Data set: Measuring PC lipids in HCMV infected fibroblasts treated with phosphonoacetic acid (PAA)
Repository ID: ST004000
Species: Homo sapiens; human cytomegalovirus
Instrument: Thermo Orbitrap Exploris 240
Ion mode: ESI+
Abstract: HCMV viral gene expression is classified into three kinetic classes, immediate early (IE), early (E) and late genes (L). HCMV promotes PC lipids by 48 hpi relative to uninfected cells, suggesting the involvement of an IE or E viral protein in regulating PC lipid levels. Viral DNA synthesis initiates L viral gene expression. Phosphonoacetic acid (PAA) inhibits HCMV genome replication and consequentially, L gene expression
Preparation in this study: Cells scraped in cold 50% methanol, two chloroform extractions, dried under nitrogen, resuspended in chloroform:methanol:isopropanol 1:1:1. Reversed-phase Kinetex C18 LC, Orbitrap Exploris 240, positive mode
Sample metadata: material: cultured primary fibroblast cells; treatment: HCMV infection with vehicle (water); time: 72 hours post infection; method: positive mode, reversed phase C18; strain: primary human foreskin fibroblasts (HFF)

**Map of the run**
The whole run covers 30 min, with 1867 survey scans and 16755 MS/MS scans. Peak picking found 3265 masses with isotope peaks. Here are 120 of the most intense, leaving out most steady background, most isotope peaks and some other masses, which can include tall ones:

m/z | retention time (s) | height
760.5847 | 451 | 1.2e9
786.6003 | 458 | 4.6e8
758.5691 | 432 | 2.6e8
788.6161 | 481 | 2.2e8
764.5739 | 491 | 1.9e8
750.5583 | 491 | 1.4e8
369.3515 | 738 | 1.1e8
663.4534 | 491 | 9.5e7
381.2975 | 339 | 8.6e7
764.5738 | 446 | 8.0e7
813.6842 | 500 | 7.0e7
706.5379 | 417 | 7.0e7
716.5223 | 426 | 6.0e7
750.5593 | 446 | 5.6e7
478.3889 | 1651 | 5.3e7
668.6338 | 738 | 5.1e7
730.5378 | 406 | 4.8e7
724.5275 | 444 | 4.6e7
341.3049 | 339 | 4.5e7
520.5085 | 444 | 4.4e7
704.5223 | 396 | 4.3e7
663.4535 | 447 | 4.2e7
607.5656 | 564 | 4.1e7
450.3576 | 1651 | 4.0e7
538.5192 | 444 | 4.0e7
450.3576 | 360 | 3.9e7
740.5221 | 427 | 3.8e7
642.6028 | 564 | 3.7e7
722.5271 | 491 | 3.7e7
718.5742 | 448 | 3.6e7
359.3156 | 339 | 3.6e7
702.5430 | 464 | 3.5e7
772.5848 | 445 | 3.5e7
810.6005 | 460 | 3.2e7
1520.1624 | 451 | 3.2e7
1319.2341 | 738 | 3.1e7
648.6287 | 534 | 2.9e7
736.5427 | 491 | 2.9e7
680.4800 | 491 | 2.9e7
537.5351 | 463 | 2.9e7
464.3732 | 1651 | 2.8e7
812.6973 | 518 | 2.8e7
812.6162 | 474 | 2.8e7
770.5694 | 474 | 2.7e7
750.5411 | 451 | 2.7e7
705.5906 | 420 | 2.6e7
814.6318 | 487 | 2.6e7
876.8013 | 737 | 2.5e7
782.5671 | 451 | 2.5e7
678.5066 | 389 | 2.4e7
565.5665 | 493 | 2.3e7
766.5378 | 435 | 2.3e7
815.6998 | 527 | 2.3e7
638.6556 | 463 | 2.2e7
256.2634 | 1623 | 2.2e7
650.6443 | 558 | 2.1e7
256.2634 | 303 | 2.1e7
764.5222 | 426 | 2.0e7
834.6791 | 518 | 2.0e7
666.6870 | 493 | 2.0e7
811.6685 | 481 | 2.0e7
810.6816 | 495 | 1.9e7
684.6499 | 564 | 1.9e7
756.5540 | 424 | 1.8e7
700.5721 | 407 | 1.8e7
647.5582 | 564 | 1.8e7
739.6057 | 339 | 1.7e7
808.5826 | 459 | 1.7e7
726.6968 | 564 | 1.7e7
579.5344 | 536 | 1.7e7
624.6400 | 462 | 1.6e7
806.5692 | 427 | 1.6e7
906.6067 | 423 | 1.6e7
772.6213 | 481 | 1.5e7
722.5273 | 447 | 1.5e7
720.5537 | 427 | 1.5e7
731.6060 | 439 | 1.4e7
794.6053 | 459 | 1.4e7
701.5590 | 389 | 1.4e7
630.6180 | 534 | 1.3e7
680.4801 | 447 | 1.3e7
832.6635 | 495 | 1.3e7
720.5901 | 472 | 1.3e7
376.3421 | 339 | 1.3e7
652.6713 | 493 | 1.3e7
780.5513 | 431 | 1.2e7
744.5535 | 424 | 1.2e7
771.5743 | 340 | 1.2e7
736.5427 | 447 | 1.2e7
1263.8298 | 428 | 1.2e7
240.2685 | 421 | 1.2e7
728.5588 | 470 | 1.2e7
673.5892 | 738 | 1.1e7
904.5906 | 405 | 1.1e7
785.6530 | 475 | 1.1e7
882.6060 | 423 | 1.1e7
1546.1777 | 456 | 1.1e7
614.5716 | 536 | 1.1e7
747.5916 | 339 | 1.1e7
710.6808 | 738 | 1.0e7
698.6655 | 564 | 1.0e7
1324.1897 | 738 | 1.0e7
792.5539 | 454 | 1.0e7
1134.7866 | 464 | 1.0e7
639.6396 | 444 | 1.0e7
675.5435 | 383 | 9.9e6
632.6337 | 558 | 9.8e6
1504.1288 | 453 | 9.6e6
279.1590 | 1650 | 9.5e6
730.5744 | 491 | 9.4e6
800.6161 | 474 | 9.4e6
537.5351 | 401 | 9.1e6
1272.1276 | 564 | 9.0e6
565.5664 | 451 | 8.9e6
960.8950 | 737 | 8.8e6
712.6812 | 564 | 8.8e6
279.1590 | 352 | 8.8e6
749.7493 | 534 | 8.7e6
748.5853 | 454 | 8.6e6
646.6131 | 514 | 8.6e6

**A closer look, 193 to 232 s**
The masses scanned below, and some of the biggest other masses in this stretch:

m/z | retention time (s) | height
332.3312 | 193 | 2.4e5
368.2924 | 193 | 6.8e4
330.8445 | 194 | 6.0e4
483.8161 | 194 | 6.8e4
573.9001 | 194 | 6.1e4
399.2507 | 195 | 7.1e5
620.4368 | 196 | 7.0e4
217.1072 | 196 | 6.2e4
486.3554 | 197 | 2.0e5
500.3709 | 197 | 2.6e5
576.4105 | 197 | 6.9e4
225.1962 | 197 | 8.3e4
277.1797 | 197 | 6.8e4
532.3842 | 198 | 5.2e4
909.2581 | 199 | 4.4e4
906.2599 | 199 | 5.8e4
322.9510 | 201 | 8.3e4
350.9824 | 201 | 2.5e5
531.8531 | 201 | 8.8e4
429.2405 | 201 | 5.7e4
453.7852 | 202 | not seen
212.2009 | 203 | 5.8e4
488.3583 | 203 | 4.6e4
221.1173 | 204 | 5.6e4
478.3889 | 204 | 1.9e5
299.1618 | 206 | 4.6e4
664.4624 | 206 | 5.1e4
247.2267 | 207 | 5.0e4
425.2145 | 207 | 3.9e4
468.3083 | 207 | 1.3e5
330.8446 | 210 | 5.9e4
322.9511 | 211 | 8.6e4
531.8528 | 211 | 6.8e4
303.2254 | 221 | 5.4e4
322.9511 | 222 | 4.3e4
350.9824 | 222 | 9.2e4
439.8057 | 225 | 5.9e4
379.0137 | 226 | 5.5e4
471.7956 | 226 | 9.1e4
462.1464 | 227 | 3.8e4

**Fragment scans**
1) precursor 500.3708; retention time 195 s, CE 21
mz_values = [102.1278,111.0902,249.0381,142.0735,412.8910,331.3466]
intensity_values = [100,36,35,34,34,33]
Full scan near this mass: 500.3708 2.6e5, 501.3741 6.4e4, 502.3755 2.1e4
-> Ion formula probably C29H51NNaO4+. This ion alone may not settle the call.

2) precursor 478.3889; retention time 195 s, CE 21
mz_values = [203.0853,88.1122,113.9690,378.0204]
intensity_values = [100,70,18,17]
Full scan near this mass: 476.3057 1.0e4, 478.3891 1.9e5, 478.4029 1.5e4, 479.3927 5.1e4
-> Ion formula probably C29H52NO4+.

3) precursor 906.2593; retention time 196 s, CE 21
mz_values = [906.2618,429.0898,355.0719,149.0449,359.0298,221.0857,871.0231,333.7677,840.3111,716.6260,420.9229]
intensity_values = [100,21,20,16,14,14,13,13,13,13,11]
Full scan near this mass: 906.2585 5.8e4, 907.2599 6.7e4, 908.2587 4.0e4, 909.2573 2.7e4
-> Reads as siloxane background ion. This scan alone may not settle the call.

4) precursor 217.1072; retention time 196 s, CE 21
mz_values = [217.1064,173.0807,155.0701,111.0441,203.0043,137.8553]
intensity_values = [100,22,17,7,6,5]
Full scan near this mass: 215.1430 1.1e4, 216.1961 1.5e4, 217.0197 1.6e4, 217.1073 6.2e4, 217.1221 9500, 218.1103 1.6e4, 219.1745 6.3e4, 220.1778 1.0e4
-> Ion formula probably C10H17O5+. The call may need more than this one scan.
Candidates, with the chance of each: 10% bis(2-hydroxyethyl) hexanedioate, O=C(CCCCC(=O)OCCO)OCCO as [M+H-H2O]+ | 10% Lactone G (AA-DEG), O=C1CCCCC(=O)OCCOCCO1 as [M+H]+ | 7% 6-[2-(2-hydroxyethoxy)ethoxy]-6-oxohexanoic acid, O=C(O)CCCCC(=O)OCCOCCO as [M+H-H2O]+ | 73% none of these

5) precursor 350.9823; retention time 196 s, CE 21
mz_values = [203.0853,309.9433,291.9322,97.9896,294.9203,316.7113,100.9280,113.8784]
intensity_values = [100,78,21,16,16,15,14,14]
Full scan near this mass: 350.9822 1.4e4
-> Reads as inorganic or metal-containing ion. This scan alone may not settle the call.

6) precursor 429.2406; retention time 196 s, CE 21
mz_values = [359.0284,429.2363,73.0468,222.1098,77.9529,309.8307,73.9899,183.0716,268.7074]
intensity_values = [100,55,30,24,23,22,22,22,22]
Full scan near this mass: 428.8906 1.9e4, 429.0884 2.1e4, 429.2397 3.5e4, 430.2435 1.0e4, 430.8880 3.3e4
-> Reads as siloxane background ion. This scan alone may not settle the call. The spectrum may be mixed.

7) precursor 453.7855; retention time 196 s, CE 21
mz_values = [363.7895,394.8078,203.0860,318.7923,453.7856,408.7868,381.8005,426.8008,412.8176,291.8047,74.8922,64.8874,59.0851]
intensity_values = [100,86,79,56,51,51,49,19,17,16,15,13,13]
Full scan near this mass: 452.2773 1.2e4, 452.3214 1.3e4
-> Reads as inorganic or metal-containing ion.

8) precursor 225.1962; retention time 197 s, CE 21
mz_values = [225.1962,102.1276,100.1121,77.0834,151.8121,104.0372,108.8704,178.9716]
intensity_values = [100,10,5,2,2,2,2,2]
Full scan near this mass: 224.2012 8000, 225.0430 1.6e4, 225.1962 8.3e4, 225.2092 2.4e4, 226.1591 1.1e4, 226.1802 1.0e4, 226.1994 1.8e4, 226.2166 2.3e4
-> [M+H]+ of C13H24N2O; best candidate, uncertain: Dicyclohexylurea, O=C(NC1CCCCC1)NC1CCCCC1.
Candidates for C13H24N2O [M+H]+, with the chance of each: 53% Dicyclohexylurea, O=C(NC1CCCCC1)NC1CCCCC1 | 47% none of these

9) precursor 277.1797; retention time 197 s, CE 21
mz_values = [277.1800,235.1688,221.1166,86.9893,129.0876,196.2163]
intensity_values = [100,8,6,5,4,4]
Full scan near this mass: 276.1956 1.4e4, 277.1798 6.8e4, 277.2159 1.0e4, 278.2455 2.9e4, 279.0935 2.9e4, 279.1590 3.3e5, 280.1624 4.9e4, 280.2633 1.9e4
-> Neutral losses: C2H2O to 235.1688, C4H8 to 221.1166. Ion formula probably C17H25O3+.
Candidates for C17H24O3 [M+H]+, with the chance of each: 8% COc1c2c(cc3c1OC(C)(C)CC3)OC(C)(C)CC2 | 4% COc1cc(CC=C(C)C)c(O)c2c1CCC(C)(C)O2 | 88% none of these

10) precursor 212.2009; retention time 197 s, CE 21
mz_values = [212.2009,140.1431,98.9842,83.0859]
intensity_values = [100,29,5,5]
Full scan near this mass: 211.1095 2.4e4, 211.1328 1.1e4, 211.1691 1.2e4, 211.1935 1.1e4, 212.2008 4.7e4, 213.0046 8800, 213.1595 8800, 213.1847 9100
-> Likely formula C13H25NO ([M+H]+, ion C13H26NO+).

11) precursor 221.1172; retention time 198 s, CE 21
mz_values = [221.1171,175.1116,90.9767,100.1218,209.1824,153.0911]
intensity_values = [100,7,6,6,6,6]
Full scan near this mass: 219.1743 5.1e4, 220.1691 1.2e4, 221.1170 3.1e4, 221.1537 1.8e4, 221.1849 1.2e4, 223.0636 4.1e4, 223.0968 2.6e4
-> Neutral losses: CH2O2 to 175.1116. Ion formula probably C13H17O3+.

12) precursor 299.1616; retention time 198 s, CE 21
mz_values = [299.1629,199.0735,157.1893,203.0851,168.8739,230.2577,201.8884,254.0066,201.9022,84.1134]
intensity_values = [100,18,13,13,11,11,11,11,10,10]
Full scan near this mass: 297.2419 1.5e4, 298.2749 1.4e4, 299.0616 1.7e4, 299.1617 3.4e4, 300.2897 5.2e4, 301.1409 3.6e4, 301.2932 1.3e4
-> Ion formula C12H28O6P+; adduct and structure open. May be an in-source fragment.

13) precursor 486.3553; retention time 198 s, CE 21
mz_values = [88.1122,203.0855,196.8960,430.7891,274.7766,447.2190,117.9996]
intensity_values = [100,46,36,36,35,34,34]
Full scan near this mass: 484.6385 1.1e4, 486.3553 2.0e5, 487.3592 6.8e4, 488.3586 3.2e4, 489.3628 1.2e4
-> Ion formula probably C28H49NNaO4+. This ion alone may not settle the call. Much of the strong signal is not assigned to this ion.

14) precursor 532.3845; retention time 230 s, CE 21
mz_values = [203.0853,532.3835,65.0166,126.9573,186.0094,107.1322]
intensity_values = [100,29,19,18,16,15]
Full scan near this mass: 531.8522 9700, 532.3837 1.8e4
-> [M+NH4]+ of C28H50O8; best candidate, uncertain: CC(C)(C)CC(C)(C)c1ccc(OCCOCCOCCOCCOCCOCCOCCO)cc1. This scan alone may not settle the call.
Candidates for C28H50O8 [M+NH4]+, with the chance of each: 62% CC(C)(C)CC(C)(C)c1ccc(OCCOCCOCCOCCOCCOCCOCCO)cc1 | 4% CCCCCC(C)(C)c1ccc(OCCOCCOCCOCCOCCOCCOCCO)cc1 | 34% none of these

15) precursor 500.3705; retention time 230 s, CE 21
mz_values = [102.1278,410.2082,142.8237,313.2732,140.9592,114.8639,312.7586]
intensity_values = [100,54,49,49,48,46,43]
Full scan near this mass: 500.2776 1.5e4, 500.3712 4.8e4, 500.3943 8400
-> Ion formula probably C29H51NNaO4+. This ion alone may not settle the call. Much of the strong signal is not assigned to this ion.

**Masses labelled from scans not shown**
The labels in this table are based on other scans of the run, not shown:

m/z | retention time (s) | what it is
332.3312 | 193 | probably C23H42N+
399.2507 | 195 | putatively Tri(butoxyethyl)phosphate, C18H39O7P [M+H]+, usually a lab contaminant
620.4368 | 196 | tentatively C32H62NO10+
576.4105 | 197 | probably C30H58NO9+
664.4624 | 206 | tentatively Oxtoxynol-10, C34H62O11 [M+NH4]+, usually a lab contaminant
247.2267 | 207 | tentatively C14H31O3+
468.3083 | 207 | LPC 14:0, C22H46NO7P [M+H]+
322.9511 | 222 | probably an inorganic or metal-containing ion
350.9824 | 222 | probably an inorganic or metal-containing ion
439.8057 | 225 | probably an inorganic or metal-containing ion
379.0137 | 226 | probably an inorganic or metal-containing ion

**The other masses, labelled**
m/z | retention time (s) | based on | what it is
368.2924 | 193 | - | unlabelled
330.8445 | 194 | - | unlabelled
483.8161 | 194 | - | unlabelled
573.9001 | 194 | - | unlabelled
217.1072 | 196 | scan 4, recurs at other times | tentatively C10H17O5+ (perhaps background, or a peak's tail)
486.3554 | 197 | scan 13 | tentatively C28H49NNaO4+ (the spectrum may be mixed)
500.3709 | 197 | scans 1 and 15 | tentatively C29H51NNaO4+
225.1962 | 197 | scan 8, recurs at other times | tentatively Dicyclohexylurea, C13H24N2O [M+H]+, usually a lab contaminant (perhaps background, or a peak's tail)
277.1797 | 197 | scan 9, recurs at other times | tentatively C17H25O3+ (perhaps background, or a peak's tail)
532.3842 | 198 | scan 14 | tentatively CC(C)(C)CC(C)(C)c1ccc(OCCOCCOCCOCCOCCOCCOCCO)cc1, C28H50O8 [M+NH4]+, usually a lab contaminant
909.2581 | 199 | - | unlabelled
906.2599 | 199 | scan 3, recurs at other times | probably a siloxane background ion (perhaps background, or a peak's tail)
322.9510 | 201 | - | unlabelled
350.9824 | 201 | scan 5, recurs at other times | probably an inorganic or metal-containing ion (perhaps background, or a peak's tail)
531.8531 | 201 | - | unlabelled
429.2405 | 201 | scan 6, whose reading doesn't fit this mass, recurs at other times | unlabelled (perhaps background, or a peak's tail)
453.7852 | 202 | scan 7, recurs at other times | probably an inorganic or metal-containing ion (not in the survey scan, so doubtful) (perhaps background, or a peak's tail)
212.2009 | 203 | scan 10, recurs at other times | probably C13H25NO [M+H]+ (perhaps background, or a peak's tail)
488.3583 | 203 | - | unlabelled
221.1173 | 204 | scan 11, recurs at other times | tentatively C13H17O3+ (perhaps background, or a peak's tail)
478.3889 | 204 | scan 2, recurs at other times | tentatively C29H52NO4+ (perhaps background, or a peak's tail)
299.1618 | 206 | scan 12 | probably C12H28O6P+
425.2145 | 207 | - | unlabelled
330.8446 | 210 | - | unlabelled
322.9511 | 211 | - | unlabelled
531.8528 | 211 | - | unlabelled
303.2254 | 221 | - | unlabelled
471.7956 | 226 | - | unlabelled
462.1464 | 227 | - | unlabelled